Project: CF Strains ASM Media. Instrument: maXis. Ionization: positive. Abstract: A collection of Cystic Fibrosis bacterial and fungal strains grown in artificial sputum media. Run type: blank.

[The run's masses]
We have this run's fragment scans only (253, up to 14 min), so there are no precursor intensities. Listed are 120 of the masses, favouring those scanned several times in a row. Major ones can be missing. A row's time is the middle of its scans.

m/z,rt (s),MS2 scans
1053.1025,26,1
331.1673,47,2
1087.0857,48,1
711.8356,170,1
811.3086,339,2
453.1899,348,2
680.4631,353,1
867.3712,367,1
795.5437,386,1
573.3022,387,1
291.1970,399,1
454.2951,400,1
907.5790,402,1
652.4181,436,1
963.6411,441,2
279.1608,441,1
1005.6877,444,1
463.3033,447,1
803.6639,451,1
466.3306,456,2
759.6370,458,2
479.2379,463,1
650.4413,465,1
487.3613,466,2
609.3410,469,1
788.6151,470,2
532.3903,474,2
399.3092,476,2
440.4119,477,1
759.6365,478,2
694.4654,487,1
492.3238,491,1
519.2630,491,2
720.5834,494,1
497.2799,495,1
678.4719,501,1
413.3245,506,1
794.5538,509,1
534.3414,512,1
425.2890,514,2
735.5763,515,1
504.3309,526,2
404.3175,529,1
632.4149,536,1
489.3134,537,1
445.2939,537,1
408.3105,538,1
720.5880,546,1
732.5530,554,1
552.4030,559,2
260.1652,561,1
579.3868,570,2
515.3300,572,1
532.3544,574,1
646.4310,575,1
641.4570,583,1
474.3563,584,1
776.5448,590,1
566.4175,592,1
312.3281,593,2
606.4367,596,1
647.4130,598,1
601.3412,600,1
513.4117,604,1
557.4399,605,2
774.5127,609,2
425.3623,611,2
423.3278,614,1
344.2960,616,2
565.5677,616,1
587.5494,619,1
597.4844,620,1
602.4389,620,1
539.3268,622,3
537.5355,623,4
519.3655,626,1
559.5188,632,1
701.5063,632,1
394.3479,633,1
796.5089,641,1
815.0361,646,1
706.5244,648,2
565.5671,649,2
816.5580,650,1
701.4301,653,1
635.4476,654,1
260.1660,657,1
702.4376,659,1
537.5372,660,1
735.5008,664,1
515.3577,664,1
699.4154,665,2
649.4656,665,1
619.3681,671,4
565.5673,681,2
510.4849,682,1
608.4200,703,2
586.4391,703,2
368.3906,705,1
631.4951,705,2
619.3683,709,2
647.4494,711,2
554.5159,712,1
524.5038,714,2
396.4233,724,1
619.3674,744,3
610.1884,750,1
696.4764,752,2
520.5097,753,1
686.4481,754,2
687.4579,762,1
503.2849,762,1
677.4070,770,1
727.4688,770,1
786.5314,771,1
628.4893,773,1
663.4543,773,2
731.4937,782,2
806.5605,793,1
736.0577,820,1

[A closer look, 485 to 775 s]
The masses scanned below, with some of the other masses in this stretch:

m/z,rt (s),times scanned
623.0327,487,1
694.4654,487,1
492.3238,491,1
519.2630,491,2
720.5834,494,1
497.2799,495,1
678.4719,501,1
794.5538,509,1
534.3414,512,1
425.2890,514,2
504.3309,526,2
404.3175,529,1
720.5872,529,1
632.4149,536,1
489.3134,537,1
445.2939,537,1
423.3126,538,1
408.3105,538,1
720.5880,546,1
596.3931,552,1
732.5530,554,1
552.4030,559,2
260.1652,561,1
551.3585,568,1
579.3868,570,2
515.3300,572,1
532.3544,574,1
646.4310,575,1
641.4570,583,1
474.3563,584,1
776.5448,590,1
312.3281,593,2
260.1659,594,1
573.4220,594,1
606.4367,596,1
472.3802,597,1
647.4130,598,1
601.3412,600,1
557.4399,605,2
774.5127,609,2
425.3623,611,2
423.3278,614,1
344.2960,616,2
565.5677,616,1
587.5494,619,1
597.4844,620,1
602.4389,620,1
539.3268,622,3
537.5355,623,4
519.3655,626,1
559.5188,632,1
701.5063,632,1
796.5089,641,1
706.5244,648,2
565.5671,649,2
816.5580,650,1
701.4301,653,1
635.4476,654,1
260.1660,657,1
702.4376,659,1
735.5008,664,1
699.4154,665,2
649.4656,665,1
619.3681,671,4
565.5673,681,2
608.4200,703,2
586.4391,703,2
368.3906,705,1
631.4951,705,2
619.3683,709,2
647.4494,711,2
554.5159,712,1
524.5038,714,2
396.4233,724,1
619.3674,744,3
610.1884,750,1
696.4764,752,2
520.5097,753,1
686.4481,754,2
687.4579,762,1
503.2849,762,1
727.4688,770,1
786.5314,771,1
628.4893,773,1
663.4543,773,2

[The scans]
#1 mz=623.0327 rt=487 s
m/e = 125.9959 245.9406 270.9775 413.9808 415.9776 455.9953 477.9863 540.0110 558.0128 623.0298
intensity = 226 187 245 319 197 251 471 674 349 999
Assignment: Unassigned.

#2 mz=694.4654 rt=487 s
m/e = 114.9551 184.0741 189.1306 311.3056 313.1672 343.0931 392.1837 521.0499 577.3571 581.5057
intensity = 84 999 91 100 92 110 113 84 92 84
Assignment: A weak lead: PS 29:0, C35H68NO10P, [M+H]+.
Peak formulas, by exact mass: 184.0741: C5H15NO4P+ | 343.0931: C15H20O7P+ | 392.1837: C17H31NO7P+

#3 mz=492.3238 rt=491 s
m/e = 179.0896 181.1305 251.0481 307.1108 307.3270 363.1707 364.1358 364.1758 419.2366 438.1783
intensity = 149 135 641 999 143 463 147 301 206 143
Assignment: Tentative composition C30H42N3O3+. This scan alone may not settle the call.

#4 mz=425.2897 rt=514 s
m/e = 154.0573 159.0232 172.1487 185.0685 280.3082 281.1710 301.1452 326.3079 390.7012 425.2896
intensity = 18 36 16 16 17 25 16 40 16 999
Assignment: Tentative composition C22H42NaO6+. Another ion of the same compound would help confirm this.

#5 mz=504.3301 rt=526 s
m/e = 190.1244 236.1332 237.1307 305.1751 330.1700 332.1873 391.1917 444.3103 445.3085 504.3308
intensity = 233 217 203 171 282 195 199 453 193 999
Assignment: Losses from the precursor: C2H4O2 to 444.3103.

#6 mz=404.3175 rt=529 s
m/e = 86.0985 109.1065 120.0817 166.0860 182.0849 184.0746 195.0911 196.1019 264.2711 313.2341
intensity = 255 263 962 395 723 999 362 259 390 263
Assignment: By mass alone: 120.0817 C8H10N+.

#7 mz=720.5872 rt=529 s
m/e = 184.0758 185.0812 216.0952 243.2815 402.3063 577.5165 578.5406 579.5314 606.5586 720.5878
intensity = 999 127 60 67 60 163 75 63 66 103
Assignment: Tentative composition C40H83NO7P+.
Peak formulas, by exact mass: 184.0758: C12H10NO+ | 577.5165: C37H69O4+ | 606.5586: C35H77NO4P+ | 720.5878: C40H83NO7P+ (precursor)

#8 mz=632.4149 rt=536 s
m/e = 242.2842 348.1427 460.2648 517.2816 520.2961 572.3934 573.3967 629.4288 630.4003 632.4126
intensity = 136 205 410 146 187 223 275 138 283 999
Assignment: Losses from the precursor: C2H4O2 to 572.3934. Ranked ion formulas (unconfirmed): C29H63NO11P+ 0.10.

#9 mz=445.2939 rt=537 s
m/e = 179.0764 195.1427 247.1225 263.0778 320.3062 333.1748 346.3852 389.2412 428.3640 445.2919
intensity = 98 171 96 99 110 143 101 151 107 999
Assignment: Tentative composition C25H42NaO5+. Another ion of the same compound would help confirm this.

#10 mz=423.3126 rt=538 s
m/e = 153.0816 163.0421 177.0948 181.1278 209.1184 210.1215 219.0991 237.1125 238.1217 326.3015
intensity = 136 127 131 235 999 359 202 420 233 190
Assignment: Tentative composition C25H43O5+. Some main peaks are unassigned, so the spectrum may be mixed.

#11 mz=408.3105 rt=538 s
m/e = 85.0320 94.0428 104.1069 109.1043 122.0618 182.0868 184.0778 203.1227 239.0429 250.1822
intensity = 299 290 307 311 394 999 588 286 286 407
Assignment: Tentative composition C24H42NO4+.

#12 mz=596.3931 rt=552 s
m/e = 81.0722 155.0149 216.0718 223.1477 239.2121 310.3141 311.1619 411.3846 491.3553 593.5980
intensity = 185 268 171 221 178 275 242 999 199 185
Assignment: Tentative composition C29H59NO9P+.

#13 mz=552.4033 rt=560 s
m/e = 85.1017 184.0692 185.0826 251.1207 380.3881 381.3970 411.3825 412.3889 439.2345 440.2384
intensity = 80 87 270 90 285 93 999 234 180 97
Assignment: Tentative composition C28H59NO7P+. Class: Glycerophospholipids.
Peak formulas, by exact mass: 85.1017: C6H13+ | 380.3881: C25H50NO+ | 411.3825: C26H51O3+

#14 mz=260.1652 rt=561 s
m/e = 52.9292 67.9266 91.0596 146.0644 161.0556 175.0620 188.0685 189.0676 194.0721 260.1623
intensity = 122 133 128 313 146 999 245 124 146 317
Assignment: Likely formula C16H21NO2 ([M+H]+, ion C16H22NO2+). Some main peaks are unassigned, so the spectrum may be mixed.

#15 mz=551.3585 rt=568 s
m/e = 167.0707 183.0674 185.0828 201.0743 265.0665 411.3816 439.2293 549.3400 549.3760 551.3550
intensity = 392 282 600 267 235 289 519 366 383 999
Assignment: Tentative composition C29H52NaO8+. This scan alone may not settle the call.

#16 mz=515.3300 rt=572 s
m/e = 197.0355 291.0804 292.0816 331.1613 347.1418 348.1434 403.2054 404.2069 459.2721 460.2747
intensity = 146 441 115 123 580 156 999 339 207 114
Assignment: Likely formula C31H47O4P ([M+H]+, ion C31H48O4P+).
Peak formulas, by exact mass: 197.0355: C9H10O3P+ | 291.0804: C15H16O4P+ | 347.1418: C19H24O4P+ | 403.2054: C23H32O4P+
Chance of each structure for C31H47O4P [M+H]+: CC(=O)CP(=O)(Oc1ccc(C(C)(C)C)cc1C(C)(C)C)Oc1ccc(C(C)(C)C)cc1C(C)(C)C (in silico) 6% | CC(C)(C)c1cc2c(c(C(C)(C)C)c1)OP(=O)(O)Oc1c(cc(C(C)(C)C)cc1C(C)(C)C)CCC2 6% | other 88%

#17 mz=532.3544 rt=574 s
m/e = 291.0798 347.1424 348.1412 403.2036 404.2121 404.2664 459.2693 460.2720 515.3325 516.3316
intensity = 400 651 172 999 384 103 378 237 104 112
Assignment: Elutes with scan 16, and the two masses fit one molecule, C31H47O4P, as [M+H]+ there and [M+NH4]+ here. Going by this scan only: Tentative composition C33H46N3O3+. This scan alone may not settle the call.
Peak formulas, by exact mass: 403.2036: C25H27N2O3+ | 404.2664: C26H34N3O+

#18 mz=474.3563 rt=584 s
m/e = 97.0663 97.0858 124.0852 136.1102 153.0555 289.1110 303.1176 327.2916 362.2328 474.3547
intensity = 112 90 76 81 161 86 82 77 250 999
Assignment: Tentative composition C29H48NO4+. This scan alone may not settle the call.

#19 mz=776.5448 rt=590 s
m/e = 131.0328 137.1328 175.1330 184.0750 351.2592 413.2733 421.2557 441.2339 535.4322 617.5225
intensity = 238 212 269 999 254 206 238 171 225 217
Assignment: A weak lead: PS 35:1, C41H78NO10P, [M+H]+.
Peak formulas, by exact mass: 131.0328: C5H7O4+ | 137.1328: C10H17+ | 175.1330: C9H19O3+

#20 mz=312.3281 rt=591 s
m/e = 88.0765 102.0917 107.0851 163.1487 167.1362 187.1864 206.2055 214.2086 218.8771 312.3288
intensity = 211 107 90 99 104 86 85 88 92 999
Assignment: Tentative composition C20H42NO+. This scan alone may not settle the call.

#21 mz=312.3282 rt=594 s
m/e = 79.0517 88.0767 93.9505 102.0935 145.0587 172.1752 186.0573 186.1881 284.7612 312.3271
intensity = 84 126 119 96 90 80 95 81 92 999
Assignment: Tentative composition C20H42NO+. This scan alone may not settle the call.

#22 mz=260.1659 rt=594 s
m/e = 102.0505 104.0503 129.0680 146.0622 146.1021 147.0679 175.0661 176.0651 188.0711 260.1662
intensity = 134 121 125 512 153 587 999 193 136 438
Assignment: Composition C16H22NO2+; not identified further. Some main peaks are unassigned, so the spectrum may be mixed.

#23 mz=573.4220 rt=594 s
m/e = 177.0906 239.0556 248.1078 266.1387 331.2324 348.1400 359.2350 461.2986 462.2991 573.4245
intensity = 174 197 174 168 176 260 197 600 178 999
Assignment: Tentative composition C32H58N2NaO5+. Another ion of the same compound would help confirm this.
Peak formulas, by exact mass: 177.0906: C11H13O2+ | 461.2986: C24H42N2NaO5+ | 573.4245: C32H58N2NaO5+ (precursor)

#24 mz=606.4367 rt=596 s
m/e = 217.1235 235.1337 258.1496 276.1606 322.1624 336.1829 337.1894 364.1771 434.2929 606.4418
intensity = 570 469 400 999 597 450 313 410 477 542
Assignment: Ranked ion formulas (unconfirmed): C32H64NO7S+ 0.08.

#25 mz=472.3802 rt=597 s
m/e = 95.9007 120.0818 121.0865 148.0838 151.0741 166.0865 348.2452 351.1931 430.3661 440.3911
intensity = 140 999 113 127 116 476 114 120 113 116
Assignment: Tentative composition C30H50NO3+.
Peak formulas, by exact mass: 120.0818: C8H10N+ | 151.0741: C9H11O2+ | 166.0865: C9H12NO2+ | 430.3661: C28H48NO2+ (C2H2O lost)

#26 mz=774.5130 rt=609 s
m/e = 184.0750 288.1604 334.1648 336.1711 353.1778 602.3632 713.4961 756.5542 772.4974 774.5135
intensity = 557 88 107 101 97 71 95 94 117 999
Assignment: Tentative composition C44H73NO8P+. This scan alone may not settle the call.
Peak formulas, by exact mass: 184.0750: C12H10NO+ | 288.1604: C17H22NO3+ | 336.1711: C18H27NO3P+ | 602.3632: C34H53NO6P+ | 774.5135: C44H73NO8P+ (precursor)

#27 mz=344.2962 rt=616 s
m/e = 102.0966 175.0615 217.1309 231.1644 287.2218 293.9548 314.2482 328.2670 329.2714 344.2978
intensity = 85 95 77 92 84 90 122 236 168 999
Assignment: Tentative composition C23H38NO+. This scan alone may not settle the call.

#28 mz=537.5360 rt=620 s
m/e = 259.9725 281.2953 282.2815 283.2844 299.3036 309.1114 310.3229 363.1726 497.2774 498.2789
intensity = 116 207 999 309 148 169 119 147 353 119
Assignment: Tentative composition C34H69N2O2+.
Peak formulas, by exact mass: 281.2953: C18H37N2+ | 282.2815: C18H36NO+ | 299.3036: C18H39N2O+
Chance of each structure for C34H68N2O2 [M+H]+: N-[2-(hexadecanoylamino)ethyl]hexadecanamide, CCCCCCCCCCCCCCCC(=O)NCCNC(=O)CCCCCCCCCCCCCCC 31% | 2-hexyl-N-[2-(2-hexyldecanoylamino)ethyl]decanamide, CCCCCCCCC(CCCCCC)C(=O)NCCNC(=O)C(CCCCCC)CCCCCCCC 4% | other 65%

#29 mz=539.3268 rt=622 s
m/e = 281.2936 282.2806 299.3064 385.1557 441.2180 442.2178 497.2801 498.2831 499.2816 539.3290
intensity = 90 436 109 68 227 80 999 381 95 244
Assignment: Tentative composition C31H49NaO4P+. Another ion of the same compound would help confirm this.
Peak formulas, by exact mass: 385.1557: C20H27NaO4P+ | 441.2180: C24H35NaO4P+ (C7H14 lost) | 497.2801: C28H43NaO4P+ (C3H6 lost) | 539.3290: C31H49NaO4P+ (precursor)

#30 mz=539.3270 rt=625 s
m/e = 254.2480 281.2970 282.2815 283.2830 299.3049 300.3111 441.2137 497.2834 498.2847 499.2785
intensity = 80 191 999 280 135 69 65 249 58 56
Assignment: Tentative composition C31H49NaO4P+. Another ion of the same compound would help confirm this. Some main peaks are unassigned, so the spectrum may be mixed.

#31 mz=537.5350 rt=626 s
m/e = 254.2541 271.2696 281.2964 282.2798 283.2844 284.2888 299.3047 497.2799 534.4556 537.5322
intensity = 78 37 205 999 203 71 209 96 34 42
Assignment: [M+H]+ of C34H68N2O2; a weak lead is N-[2-(hexadecanoylamino)ethyl]hexadecanamide, CCCCCCCCCCCCCCCC(=O)NCCNC(=O)CCCCCCCCCCCCCCC or something close to it. This scan alone may not settle the call.
Peak formulas, by exact mass: 281.2964: C18H37N2+ | 282.2798: C18H36NO+ | 299.3047: C18H39N2O+ | 537.5322: C34H69N2O2+ (precursor)

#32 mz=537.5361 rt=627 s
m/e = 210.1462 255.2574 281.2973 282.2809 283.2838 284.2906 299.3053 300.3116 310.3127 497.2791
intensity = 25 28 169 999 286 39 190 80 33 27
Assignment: [M+H]+ of C34H68N2O2; a weak lead is N-[2-(hexadecanoylamino)ethyl]hexadecanamide, CCCCCCCCCCCCCCCC(=O)NCCNC(=O)CCCCCCCCCCCCCCC or something close to it. Class: Fatty Acyls.
Peak formulas, by exact mass: 281.2973: C18H37N2+ | 282.2809: C18H36NO+ | 299.3053: C18H39N2O+

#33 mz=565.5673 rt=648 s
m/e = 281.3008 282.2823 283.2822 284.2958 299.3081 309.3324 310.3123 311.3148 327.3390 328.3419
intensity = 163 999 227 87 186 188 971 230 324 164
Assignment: Tentative composition C36H73N2O2+. Some main peaks are unassigned, so the spectrum may be mixed.

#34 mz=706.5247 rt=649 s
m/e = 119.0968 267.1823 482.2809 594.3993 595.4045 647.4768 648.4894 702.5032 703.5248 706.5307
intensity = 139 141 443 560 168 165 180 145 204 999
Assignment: Tentative composition C41H72NO8+. This scan alone may not settle the call.

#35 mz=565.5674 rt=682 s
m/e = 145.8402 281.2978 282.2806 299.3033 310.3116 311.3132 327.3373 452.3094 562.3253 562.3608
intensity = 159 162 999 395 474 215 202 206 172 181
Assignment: Tentative composition C36H73N2O2+. This scan alone may not settle the call.

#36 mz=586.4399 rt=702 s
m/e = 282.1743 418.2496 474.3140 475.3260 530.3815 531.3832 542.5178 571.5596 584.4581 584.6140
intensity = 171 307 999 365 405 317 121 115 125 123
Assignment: Tentative composition C38H56N3O2+. This scan alone may not settle the call.
Peak formulas, by exact mass: 418.2496: C26H32N3O2+ | 474.3140: C30H40N3O2+

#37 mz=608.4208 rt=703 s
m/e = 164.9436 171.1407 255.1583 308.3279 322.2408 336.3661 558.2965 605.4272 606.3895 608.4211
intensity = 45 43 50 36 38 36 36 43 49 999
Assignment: Tentative composition C38H55N3NaO2+. Another ion of the same compound would help confirm this.

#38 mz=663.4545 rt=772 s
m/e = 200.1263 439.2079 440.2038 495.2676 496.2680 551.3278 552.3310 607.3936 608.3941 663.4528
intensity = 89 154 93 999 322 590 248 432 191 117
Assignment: Likely Tris(2,4-di-tert-butylphenyl)phosphate, CC(C)(C)c1ccc(OP(=O)(Oc2ccc(C(C)(C)C)cc2C(C)(C)C)Oc2ccc(C(C)(C)C)cc2C(C)(C)C)c(C(C)(C)C)c1 (C42H63O4P, [M+H]+). Class: Organic phosphoric acids and derivatives.
Peak formulas, by exact mass: 495.2676: C30H40O4P+ | 551.3278: C34H48O4P+ | 607.3936: C38H56O4P+ (C4H8 lost) | 663.4528: C42H64O4P+ (precursor)
Chance of each structure for C42H63O4P [M+H]+: Tris(2,4-di-tert-butylphenyl)phosphate, CC(C)(C)c1ccc(OP(=O)(Oc2ccc(C(C)(C)C)cc2C(C)(C)C)Oc2ccc(C(C)(C)C)cc2C(C)(C)C)c(C(C)(C)C)c1 81% | other 19%

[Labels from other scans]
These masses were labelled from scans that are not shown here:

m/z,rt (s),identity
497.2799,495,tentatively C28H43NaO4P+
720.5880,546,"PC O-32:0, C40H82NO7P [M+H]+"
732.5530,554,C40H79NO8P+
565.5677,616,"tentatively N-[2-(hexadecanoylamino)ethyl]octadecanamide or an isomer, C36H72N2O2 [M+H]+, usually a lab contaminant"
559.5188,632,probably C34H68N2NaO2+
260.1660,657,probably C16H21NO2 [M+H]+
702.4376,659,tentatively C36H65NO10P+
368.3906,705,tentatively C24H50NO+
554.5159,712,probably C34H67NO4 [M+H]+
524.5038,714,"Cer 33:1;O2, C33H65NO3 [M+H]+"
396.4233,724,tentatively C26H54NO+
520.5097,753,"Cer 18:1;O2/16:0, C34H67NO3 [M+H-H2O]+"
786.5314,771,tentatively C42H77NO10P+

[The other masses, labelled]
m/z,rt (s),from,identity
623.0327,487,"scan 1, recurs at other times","not assigned (perhaps background, or a peak's tail)"
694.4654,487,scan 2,"tentatively PS 29:0, C35H68NO10P [M+H]+"
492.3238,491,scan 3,tentatively C30H42N3O3+
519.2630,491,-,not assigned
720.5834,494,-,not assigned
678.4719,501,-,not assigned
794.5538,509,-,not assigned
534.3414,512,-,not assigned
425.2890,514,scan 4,tentatively C22H42NaO6+
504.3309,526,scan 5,not assigned
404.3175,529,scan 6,not assigned
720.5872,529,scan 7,tentatively C40H83NO7P+
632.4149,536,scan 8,not assigned
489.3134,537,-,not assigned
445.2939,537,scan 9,tentatively C25H42NaO5+
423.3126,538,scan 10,tentatively C25H43O5+ (the spectrum may be mixed)
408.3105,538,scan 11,tentatively C24H42NO4+
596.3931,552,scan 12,tentatively C29H59NO9P+
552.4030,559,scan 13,tentatively C28H59NO7P+
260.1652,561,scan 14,probably C16H21NO2 [M+H]+ (the spectrum may be mixed)
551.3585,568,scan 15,tentatively C29H52NaO8+
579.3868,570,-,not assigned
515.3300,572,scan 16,probably C31H47O4P [M+H]+
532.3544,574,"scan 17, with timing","tentatively C33H46N3O3+, though it may just be [M+NH4]+ of the molecule that gives 515.3300 (C31H47O4P)"
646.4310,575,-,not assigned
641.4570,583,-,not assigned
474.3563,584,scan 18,tentatively C29H48NO4+
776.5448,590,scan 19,"tentatively PS 35:1, C41H78NO10P [M+H]+"
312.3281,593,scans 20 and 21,tentatively C20H42NO+
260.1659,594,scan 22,probably C16H22NO2+ (the spectrum may be mixed)
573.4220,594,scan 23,tentatively C32H58N2NaO5+
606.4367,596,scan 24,not assigned
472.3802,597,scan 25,tentatively C30H50NO3+
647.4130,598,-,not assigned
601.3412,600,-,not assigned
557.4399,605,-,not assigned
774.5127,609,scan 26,tentatively C44H73NO8P+
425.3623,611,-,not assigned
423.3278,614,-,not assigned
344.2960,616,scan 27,tentatively C23H38NO+
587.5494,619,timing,"probably [M+Na]+ of the molecule that gives 565.5677 (tentatively N-[2-(hexadecanoylamino)ethyl]octadecanamide or an isomer), usually a lab contaminant"
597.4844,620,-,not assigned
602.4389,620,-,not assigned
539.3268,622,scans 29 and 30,tentatively C31H49NaO4P+
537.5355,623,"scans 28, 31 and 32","tentatively N-[2-(hexadecanoylamino)ethyl]hexadecanamide or an isomer, C34H68N2O2 [M+H]+, usually a lab contaminant"
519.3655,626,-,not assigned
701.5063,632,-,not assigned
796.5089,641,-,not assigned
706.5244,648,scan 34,tentatively C41H72NO8+
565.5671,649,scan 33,tentatively C36H73N2O2+ (the spectrum may be mixed)
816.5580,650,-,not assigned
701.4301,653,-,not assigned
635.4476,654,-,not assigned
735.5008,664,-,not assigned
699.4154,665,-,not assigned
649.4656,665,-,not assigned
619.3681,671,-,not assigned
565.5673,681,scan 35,tentatively C36H73N2O2+
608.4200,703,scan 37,tentatively C38H55N3NaO2+
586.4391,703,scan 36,tentatively C38H56N3O2+
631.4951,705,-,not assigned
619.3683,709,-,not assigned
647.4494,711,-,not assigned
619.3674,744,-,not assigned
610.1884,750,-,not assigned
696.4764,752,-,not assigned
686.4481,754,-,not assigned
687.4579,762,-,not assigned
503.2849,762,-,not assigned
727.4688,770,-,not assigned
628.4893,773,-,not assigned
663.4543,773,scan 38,"likely Tris(2,4-di-tert-butylphenyl)phosphate, C42H63O4P [M+H]+, usually a lab contaminant"

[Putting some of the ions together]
- At 616 s, 2 masses probably come from one molecule, tentatively N-[2-(hexadecanoylamino)ethyl]octadecanamide or an isomer (C36H72N2O2), usually a lab contaminant: 565.5677 [M+H]+ and 587.5494 [M+Na]+.